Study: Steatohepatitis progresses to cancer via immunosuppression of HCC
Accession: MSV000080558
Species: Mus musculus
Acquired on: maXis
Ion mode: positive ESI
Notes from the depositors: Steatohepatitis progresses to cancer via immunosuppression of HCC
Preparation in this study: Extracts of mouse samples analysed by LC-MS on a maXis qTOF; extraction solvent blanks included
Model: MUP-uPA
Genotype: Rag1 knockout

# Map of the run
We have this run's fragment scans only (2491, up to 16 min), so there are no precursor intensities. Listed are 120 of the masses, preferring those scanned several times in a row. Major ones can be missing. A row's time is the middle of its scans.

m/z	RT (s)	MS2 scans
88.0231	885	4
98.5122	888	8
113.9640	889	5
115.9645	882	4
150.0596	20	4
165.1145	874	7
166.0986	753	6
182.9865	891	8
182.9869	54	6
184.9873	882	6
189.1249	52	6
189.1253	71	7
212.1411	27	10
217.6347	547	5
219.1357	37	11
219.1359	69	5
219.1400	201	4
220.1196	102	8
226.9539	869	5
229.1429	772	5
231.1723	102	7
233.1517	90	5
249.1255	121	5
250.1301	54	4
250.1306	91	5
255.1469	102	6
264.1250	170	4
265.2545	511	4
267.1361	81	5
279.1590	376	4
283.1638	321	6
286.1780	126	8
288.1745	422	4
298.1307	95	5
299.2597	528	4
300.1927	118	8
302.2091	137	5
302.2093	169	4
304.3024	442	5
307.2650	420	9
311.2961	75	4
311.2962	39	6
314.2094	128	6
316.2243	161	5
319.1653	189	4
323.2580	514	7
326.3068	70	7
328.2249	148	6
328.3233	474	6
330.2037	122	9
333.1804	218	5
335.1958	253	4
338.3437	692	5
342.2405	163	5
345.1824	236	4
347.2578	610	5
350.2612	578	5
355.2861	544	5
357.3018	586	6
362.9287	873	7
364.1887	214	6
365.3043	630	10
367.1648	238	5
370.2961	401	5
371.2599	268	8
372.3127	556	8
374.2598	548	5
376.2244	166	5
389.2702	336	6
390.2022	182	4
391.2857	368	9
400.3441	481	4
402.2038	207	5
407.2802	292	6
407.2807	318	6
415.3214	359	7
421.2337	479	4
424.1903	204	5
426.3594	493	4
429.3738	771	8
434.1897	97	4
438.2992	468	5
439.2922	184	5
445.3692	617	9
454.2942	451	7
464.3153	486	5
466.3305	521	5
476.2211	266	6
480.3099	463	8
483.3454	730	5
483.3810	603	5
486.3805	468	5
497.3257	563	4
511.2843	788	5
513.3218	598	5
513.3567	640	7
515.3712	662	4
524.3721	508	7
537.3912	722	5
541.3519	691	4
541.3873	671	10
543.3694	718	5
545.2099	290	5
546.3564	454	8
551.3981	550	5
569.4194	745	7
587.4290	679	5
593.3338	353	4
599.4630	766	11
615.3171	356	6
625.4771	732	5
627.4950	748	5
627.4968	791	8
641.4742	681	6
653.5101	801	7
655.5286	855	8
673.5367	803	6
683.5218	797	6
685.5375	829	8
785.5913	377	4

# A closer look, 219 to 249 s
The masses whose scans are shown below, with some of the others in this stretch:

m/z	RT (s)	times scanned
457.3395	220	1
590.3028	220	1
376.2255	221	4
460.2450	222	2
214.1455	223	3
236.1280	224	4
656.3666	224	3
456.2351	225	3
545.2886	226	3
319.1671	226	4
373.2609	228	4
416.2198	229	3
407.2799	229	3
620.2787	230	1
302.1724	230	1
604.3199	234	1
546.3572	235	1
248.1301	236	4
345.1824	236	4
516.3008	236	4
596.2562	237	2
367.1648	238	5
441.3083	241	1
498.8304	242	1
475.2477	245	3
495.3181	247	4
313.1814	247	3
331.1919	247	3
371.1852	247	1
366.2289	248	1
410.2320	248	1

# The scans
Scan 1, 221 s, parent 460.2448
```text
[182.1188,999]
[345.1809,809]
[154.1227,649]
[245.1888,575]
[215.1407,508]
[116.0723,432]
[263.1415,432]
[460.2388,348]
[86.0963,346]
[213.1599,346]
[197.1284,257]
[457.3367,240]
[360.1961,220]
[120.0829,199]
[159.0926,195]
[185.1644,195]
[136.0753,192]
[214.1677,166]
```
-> Best ion formula, uncertain: C24H34N3O6+. This scan alone may not settle the call. (p = 0.74).
Assigned peaks: 360.1961 C19H26N3O4+ | 345.1809 C19H25N2O4+ | 215.1407 C10H19N2O3+ | 213.1599 C11H21N2O2+ | 197.1284 C10H17N2O2+ | 185.1644 C10H21N2O+ | 182.1188 C10H16NO2+ | 159.0926 C10H11N2+ | 154.1227 C9H16NO+ | 136.0753 C8H10NO+ | 120.0829 C8H10N+ | 116.0723 C5H10NO2+ | 86.0963 C5H12N+

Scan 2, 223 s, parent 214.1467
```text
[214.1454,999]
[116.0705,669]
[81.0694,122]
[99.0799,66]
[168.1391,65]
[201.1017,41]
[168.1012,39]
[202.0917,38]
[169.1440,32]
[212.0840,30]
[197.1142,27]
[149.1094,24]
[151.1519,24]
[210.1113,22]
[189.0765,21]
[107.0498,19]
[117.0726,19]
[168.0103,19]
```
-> Likely formula C11H19NO3 ([M+H]+, ion C11H20NO3+). (p = 0.90). Class: Carboxylic acids and derivatives. This scan alone may not settle the call.
Structure candidates for C11H19NO3 [M+H]+, most likely first: 1-(4-methylpentanoyl)pyrrolidine-2-carboxylic acid, CC(C)CCC(=O)N1CCCC1C(=O)O (in silico): 0.09 | 1-hexanoylpyrrolidine-2-carboxylic acid, CCCCCC(=O)N1CCCC1C(=O)O: 0.03 | something else: 0.88
Assigned peaks: 214.1454 C11H20NO3+ precursor | 168.1391 C10H18NO+ (CH2O2 lost) | 168.1012 C9H14NO2+ (C2H6O lost) | 116.0705 C5H10NO2+ (C6H10O lost) | 99.0799 C6H11O+ | 81.0694 C6H9+

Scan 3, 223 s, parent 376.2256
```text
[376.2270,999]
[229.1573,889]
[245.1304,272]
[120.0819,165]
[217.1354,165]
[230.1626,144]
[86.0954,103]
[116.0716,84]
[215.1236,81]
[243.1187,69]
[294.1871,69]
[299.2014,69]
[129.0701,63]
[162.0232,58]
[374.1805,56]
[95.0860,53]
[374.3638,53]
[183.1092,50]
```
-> Best ion formula, uncertain: C20H30N3O4+. (p = 0.58).
Structure candidates for C20H29N3O4 [M+H]+, most likely first: Phe-Pro-Ile, CCC(C)C(NC(=O)C1CCCN1C(=O)C(N)Cc1ccccc1)C(=O)O: 0.38 | CC(C)C(NC(=O)C1CCN(C(=O)C(N)Cc2ccccc2)CC1)C(=O)O: 0.05 | something else: 0.57
Assigned peaks: 376.2270 C20H30N3O4+ precursor | 245.1304 C14H17N2O2+ | 243.1187 C19H15+ | 217.1354 C13H17N2O+ | 129.0701 C10H9+ | 120.0819 C8H10N+ | 116.0716 C5H10NO2+ | 95.0860 C7H11+ | 86.0954 C5H12N+

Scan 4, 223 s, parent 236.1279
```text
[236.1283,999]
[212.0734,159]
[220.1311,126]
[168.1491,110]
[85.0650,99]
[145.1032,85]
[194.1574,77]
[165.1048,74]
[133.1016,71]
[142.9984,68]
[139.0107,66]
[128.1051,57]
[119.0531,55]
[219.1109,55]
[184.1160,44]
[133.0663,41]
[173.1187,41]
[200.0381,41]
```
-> Comes out with scan 2, and the two masses fit one molecule, C11H19NO3, as [M+H]+ there and [M+Na]+ here. Without that clue: Best ion formula, uncertain: C13H18NO3+. This scan alone may not settle the call.

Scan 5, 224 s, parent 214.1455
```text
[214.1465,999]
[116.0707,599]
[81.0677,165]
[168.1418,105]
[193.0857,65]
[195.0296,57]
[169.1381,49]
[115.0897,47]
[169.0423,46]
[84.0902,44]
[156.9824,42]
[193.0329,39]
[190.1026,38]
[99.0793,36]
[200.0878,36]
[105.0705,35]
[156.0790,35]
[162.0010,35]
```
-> Likely formula C11H19NO3 ([M+H]+, ion C11H20NO3+). (p = 0.80).
Structure candidates for C11H19NO3 [M+H]+, most likely first: 2-(hexanoylamino)pent-4-enoic acid, C=CCC(NC(=O)CCCCC)C(=O)O: 0.14 | something else: 0.86
Assigned peaks: 214.1465 C11H20NO3+ precursor | 116.0707 C5H10NO2+ (C6H10O lost) | 105.0705 C8H9+ | 99.0793 C6H11O+

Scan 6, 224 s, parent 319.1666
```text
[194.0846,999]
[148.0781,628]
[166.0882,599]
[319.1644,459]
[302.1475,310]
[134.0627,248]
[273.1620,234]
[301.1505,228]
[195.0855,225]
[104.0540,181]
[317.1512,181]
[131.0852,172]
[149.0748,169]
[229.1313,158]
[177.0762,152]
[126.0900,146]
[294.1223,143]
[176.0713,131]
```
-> Best ion formula, uncertain: C17H23N2O4+. This scan alone may not settle the call. Some main peaks are unassigned, so the spectrum may be mixed.

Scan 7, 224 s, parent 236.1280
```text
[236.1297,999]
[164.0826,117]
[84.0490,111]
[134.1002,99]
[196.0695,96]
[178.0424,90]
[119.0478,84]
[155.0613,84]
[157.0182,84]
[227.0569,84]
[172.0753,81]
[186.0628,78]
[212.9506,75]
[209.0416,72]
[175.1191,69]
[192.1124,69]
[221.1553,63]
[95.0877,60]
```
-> Appears at about the same time as scan 2, and together they fit one molecule, C11H19NO3, as [M+H]+ there and [M+Na]+ here. Without that clue: Best ion formula, uncertain: C13H18NO3+. This scan alone may not settle the call.

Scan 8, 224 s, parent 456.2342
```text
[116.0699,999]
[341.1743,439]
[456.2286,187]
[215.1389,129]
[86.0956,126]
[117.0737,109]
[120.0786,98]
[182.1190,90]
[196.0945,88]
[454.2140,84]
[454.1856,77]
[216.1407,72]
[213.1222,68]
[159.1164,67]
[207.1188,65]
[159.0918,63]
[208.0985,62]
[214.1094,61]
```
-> By mass alone: 116.0699 C5H10NO2+, 86.0956 C5H12N+. Formula candidates: C25H34N3O3S+ 0.12; C21H34N3O8+ 0.09.

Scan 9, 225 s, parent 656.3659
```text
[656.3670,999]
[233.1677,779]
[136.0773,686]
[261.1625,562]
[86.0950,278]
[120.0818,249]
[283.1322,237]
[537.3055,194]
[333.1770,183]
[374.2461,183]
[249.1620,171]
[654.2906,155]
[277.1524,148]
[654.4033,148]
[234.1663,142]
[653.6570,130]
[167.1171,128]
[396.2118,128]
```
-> Best ion formula, uncertain: C34H50N5O8+. (p = 0.58).
Assigned peaks: 656.3670 C34H50N5O8+ precursor | 537.3055 C30H41N4O5+ | 333.1770 C13H25N4O6+ | 277.1524 C10H21N4O5+ | 249.1620 C14H21N2O2+ | 233.1677 C14H21N2O+ | 136.0773 C8H10NO+ | 120.0818 C8H10N+ | 86.0950 C5H12N+

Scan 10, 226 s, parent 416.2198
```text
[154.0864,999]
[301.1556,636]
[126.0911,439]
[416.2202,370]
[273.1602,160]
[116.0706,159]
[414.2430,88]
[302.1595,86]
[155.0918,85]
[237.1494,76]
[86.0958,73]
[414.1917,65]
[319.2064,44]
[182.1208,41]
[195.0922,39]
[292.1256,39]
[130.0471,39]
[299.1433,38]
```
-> Best ion formula, uncertain: C22H30N3O5+. (p = 0.51).
Assigned peaks: 416.2202 C22H30N3O5+ precursor | 301.1556 C17H21N2O3+ | 273.1602 C16H21N2O2+ | 237.1494 C14H21O3+ | 154.0864 C8H12NO2+ | 126.0911 C7H12NO+ | 116.0706 C5H10NO2+ | 86.0958 C5H12N+

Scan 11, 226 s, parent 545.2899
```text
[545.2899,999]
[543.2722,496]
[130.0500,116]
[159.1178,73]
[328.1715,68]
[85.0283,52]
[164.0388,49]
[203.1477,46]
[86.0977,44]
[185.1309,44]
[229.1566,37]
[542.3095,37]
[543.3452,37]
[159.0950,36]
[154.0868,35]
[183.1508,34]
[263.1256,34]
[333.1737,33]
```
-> By mass alone: 86.0977 C5H12N+.

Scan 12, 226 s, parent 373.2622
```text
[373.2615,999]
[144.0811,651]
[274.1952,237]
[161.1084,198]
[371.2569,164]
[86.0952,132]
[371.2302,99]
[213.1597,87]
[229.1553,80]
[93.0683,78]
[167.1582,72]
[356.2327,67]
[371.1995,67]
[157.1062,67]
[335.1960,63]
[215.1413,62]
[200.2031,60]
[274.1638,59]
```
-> By mass alone: 86.0952 C5H12N+. Formula candidates: C21H33N4O2+ 0.25.

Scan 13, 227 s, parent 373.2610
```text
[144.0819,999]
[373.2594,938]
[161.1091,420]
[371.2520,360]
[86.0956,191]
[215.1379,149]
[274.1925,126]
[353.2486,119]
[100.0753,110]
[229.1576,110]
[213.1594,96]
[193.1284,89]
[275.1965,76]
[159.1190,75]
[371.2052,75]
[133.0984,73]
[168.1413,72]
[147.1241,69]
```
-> Likely formula C21H32N4O2 ([M+H]+, ion C21H33N4O2+). This scan alone may not settle the call. (p = 0.85).
Assigned peaks: 373.2594 C21H33N4O2+ precursor | 274.1925 C16H24N3O+ (C5H9NO lost) | 229.1576 C16H21O+ | 213.1594 C11H21N2O2+ | 161.1091 C10H13N2+ | 159.1190 C12H15+ | 147.1241 C5H15N4O+ | 144.0819 C10H10N+ | 133.0984 C5H13N2O2+ | 100.0753 C5H10NO+ | 86.0956 C5H12N+

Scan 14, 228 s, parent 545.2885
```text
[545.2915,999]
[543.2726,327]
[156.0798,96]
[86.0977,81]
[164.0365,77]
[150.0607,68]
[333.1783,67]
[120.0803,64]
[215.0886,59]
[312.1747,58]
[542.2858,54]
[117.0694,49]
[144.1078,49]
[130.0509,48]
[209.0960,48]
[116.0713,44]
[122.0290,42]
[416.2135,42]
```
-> By mass alone: 116.0713 C5H10NO2+, 86.0977 C5H12N+.

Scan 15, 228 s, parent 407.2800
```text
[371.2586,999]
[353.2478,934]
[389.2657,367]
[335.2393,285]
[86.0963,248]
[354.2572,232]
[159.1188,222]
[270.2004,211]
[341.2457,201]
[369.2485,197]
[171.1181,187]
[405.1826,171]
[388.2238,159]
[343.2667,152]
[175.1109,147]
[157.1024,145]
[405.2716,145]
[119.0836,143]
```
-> Precursor loses 2 H2O to 371.2586, 3 H2O to 353.2478, CH2O2 + H2O to 343.2667. By mass alone: 86.0963 C5H12N+.

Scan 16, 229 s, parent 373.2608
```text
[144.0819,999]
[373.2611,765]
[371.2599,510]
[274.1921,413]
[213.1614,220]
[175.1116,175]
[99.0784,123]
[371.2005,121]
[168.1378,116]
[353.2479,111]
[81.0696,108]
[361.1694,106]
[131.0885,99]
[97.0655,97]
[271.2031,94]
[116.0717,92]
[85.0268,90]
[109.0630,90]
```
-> Likely formula C21H32N4O2 ([M+H]+, ion C21H33N4O2+). This scan alone may not settle the call. (p = 0.82).
Assigned peaks: 373.2611 C21H33N4O2+ precursor | 274.1921 C16H24N3O+ (C5H9NO lost) | 213.1614 C11H21N2O2+ | 175.1116 C12H15O+ | 144.0819 C10H10N+ | 116.0717 C5H10NO2+ | 97.0655 C6H9O+ | 81.0696 C6H9+

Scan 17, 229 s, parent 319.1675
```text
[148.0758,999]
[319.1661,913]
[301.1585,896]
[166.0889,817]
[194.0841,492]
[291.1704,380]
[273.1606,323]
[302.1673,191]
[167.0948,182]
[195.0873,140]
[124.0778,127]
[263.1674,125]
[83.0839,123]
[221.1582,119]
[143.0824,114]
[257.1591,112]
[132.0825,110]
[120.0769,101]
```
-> Likely formula C17H22N2O4 ([M+H]+, ion C17H23N2O4+). (p = 0.90).
Assigned peaks: 319.1661 C17H23N2O4+ precursor | 301.1585 C17H21N2O3+ (H2O lost) | 291.1704 C16H23N2O3+ (CO lost) | 273.1606 C16H21N2O2+ (CH2O2 lost) | 263.1674 C16H23O3+ (CN2O lost) | 194.0841 C10H12NO3+ | 166.0889 C9H12NO2+ | 148.0758 C9H10NO+ | 143.0824 C6H11N2O2+ | 132.0825 C9H10N+ | 124.0778 C7H10NO+

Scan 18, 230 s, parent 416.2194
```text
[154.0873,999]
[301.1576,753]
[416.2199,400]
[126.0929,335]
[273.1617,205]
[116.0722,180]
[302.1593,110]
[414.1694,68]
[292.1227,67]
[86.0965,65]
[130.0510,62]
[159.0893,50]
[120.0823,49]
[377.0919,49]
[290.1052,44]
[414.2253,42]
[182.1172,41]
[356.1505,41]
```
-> Likely formula C22H29N3O5 ([M+H]+, ion C22H30N3O5+). (p = 0.92).
Structure candidates for C22H29N3O5 [M+H]+, most likely first: CCC(=O)N1CCCC1C(=O)NC(Cc1ccccc1)C(=O)N1CCCC1C(=O)O (in silico): 0.12 | something else: 0.88
Assigned peaks: 416.2199 C22H30N3O5+ precursor | 356.1505 C20H22NO5+ (C2H8N2 lost) | 301.1576 C17H21N2O3+ | 292.1227 C15H18NO5+ | 290.1052 C15H16NO5+ | 273.1617 C16H21N2O2+ | 182.1172 C10H16NO2+ | 154.0873 C8H12NO2+ | 130.0510 C5H8NO3+ | 126.0929 C7H12NO+ | 120.0823 C8H10N+ | 116.0722 C5H10NO2+ | 86.0965 C5H12N+

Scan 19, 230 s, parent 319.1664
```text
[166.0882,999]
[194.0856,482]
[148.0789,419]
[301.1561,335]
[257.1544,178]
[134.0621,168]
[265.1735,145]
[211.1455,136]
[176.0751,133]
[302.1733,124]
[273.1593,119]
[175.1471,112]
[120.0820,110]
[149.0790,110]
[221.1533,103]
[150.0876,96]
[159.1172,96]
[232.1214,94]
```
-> Likely formula C17H22N2O4 ([M+H]+, ion C17H23N2O4+). This scan alone may not settle the call. (p = 0.76).
Structure candidates for C17H22N2O4 [M+H]+, most likely first: CCc1c(Cc2[nH]c(C(=O)O)c(C)c2CC)[nH]c(C(=O)O)c1C: 0.15 | something else: 0.85
Assigned peaks: 301.1561 C17H21N2O3+ (H2O lost) | 273.1593 C16H21N2O2+ (CH2O2 lost) | 211.1455 C11H19N2O2+ | 166.0882 C9H12NO2+ | 159.1172 C12H15+ | 134.0621 C8H8NO+ | 120.0820 C8H10N+

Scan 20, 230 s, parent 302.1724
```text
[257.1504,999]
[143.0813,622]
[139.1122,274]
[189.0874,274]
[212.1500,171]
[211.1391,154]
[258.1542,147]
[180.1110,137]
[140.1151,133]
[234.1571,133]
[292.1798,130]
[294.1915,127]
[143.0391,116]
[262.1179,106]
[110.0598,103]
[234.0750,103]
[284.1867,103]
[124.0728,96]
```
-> Precursor loses CH3NO to 257.1504.

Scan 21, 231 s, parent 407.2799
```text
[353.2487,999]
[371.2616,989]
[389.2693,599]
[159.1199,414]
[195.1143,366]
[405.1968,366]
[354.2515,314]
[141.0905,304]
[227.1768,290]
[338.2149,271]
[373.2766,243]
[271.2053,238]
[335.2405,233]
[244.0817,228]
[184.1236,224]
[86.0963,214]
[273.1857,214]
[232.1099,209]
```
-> Precursor loses H2O to 389.2693, 2 H2O to 371.2616, 3 H2O to 353.2487. By mass alone: 86.0963 C5H12N+.

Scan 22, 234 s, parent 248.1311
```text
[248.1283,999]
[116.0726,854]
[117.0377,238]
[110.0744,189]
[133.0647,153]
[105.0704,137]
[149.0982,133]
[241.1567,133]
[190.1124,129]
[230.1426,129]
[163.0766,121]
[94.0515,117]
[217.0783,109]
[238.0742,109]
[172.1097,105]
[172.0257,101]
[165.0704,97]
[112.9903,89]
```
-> Likely formula C14H17NO3 ([M+H]+, ion C14H18NO3+). This scan alone may not settle the call. (p = 0.91).
Assigned peaks: 248.1283 C14H18NO3+ precursor | 165.0704 C13H9+ | 163.0766 C10H11O2+ (C4H7NO lost) | 149.0982 C10H13O+ (C4H5NO2 lost) | 133.0647 C9H9O+ | 116.0726 C5H10NO2+ | 105.0704 C8H9+ | 94.0515 C2H8NO3+

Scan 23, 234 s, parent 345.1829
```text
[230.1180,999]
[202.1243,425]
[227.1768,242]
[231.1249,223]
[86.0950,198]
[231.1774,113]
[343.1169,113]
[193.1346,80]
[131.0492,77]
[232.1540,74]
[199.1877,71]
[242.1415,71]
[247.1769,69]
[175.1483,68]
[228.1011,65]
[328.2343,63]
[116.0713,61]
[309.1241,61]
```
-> Best ion formula, uncertain: C19H25N2O4+. (p = 0.59).
Assigned peaks: 242.1415 C12H20NO4+ | 231.1774 C16H23O+ | 230.1180 C14H16NO2+ | 228.1011 C14H14NO2+ | 202.1243 C13H16NO+ | 193.1346 C11H17N2O+ | 175.1483 C13H19+ | 131.0492 C9H7O+ | 116.0713 C5H10NO2+ | 86.0950 C5H12N+

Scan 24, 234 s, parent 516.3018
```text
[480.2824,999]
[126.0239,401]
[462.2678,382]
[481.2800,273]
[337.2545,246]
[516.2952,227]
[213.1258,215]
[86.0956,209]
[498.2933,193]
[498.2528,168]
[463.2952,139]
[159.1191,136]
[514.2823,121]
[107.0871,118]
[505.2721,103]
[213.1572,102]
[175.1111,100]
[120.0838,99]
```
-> [M+H]+ of C26H45NO7S; probably taurohyocholic acid, CC(CCC(=O)NCCS(=O)(=O)O)C1CCC2C3C(O)C(O)C4CC(O)CCC4(C)C3CCC12C or a near isomer. (p = 0.73).
Structure candidates for C26H45NO7S [M+H]+, most likely first: taurohyocholic acid, CC(CCC(=O)NCCS(=O)(=O)O)C1CCC2C3C(O)C(O)C4CC(O)CCC4(C)C3CCC12C: 0.22 | CC(CCC(=O)NCCS(=O)(=O)O)C1CCC2C3(O)CCC4CC(O)CCC4(C)C3CC(O)C12C: 0.06 | something else: 0.72
Assigned peaks: 498.2933 C26H44NO6S+ (H2O lost) | 480.2824 C26H42NO5S+ (2 H2O lost) | 462.2678 C26H40NO4S+ (3 H2O lost) | 175.1111 C12H15O+ | 126.0239 C2H8NO3S+ | 120.0838 C5H14NS+ | 107.0871 C8H11+ | 86.0956 C5H12N+

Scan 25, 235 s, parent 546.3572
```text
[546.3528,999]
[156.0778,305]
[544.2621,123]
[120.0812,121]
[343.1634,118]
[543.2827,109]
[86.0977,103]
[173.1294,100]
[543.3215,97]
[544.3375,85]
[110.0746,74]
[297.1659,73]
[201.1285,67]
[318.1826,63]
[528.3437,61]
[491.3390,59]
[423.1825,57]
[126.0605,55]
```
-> Best ion formula, uncertain: C30H48N3O6+. This scan alone may not settle the call. (p = 0.74).
Assigned peaks: 546.3528 C30H48N3O6+ precursor | 528.3437 C30H46N3O5+ (H2O lost) | 491.3390 C29H47O6+ (CHN3 lost) | 343.1634 C19H23N2O4+ | 318.1826 C17H24N3O3+ | 297.1659 C23H21+ | 201.1285 C14H17O+ | 173.1294 C8H17N2O2+ | 156.0778 C6H10N3O2+ | 120.0812 C8H10N+ | 86.0977 C5H12N+

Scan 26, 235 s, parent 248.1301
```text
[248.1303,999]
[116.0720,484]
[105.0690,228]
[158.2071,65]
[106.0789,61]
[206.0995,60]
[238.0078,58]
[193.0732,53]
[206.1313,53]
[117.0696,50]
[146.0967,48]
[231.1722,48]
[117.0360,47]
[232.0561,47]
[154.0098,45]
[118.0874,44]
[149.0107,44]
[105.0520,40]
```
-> Likely formula C14H17NO3 ([M+H]+, ion C14H18NO3+). (p = 0.73).
Assigned peaks: 248.1303 C14H18NO3+ precursor | 146.0967 C10H12N+ | 118.0874 C5H12NO2+ | 117.0696 C9H9+ | 116.0720 C5H10NO2+ | 105.0690 C8H9+

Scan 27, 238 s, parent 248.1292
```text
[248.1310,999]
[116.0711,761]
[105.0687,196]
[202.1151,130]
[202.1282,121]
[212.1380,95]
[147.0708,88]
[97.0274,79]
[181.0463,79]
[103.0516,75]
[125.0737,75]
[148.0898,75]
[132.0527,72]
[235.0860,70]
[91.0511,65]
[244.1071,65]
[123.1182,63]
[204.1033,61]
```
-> Likely formula C14H17NO3 ([M+H]+, ion C14H18NO3+). (p = 0.92).
Structure candidates for C14H17NO3 [M+H]+, most likely first: 1-(3-phenylpropanoyl)pyrrolidine-2-carboxylic acid, O=C(O)C1CCCN1C(=O)CCc1ccccc1: 0.14 | something else: 0.86
Assigned peaks: 248.1310 C14H18NO3+ precursor | 204.1033 C12H14NO2+ (C2H4O lost) | 123.1182 C9H15+ | 116.0711 C5H10NO2+ | 105.0687 C8H9+ | 97.0274 C5H5O2+

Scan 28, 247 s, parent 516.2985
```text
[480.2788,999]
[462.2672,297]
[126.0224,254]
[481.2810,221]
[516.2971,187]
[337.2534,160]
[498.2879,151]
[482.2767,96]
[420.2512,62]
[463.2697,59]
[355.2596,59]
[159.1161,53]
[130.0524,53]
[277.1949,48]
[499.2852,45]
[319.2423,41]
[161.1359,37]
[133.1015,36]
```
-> Formula C26H45NO7S, ion [M+H]+. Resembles taurohyocholic acid (CC(CCC(=O)NCCS(=O)(=O)O)C1CCC2C3C(O)C(O)C4CC(O)CCC4(C)C3CCC12C) but not peak for peak; possibly an isomer.
Assigned peaks: 498.2879 C26H44NO6S+ (H2O lost) | 480.2788 C26H42NO5S+ (2 H2O lost) | 462.2672 C26H40NO4S+ (3 H2O lost) | 337.2534 C24H33O+ | 319.2423 C24H31+ | 126.0224 C2H8NO3S+

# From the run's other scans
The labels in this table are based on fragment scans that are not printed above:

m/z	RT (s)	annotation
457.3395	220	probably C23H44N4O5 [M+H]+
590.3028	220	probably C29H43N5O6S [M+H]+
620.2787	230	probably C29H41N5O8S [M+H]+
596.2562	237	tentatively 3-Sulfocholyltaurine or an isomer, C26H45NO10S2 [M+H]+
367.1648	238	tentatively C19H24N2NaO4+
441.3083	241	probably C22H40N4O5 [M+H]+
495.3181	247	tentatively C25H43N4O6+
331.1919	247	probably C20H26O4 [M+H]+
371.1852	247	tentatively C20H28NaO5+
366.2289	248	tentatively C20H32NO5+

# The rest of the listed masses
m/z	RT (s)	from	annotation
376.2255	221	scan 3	tentatively C20H30N3O4+
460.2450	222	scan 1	tentatively C24H34N3O6+
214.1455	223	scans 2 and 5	probably C11H19NO3 [M+H]+
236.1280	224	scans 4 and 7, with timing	tentatively C13H18NO3+, though it may just be [M+Na]+ of the molecule that gives 214.1455 (C11H19NO3)
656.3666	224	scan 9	tentatively C34H50N5O8+
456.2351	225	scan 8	unknown
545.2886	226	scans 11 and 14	unknown
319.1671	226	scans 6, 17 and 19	probably C17H22N2O4 [M+H]+
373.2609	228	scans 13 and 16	probably C21H32N4O2 [M+H]+
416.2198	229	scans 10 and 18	probably C22H29N3O5 [M+H]+
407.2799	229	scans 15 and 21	unknown
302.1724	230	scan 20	unknown
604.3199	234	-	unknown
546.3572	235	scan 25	tentatively C30H48N3O6+
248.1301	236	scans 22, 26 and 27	probably C14H17NO3 [M+H]+
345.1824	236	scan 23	tentatively C19H25N2O4+
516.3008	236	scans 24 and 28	likely taurohyocholic acid or an isomer, C26H45NO7S [M+H]+
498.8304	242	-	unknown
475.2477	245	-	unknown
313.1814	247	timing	probably [M+H-H2O]+ of the molecule that gives 331.1919 (C20H26O4)
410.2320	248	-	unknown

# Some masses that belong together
- At 247 s, 2 masses probably come from one molecule, C20H26O4: 331.1919 [M+H]+ and 313.1814 [M+H-H2O]+.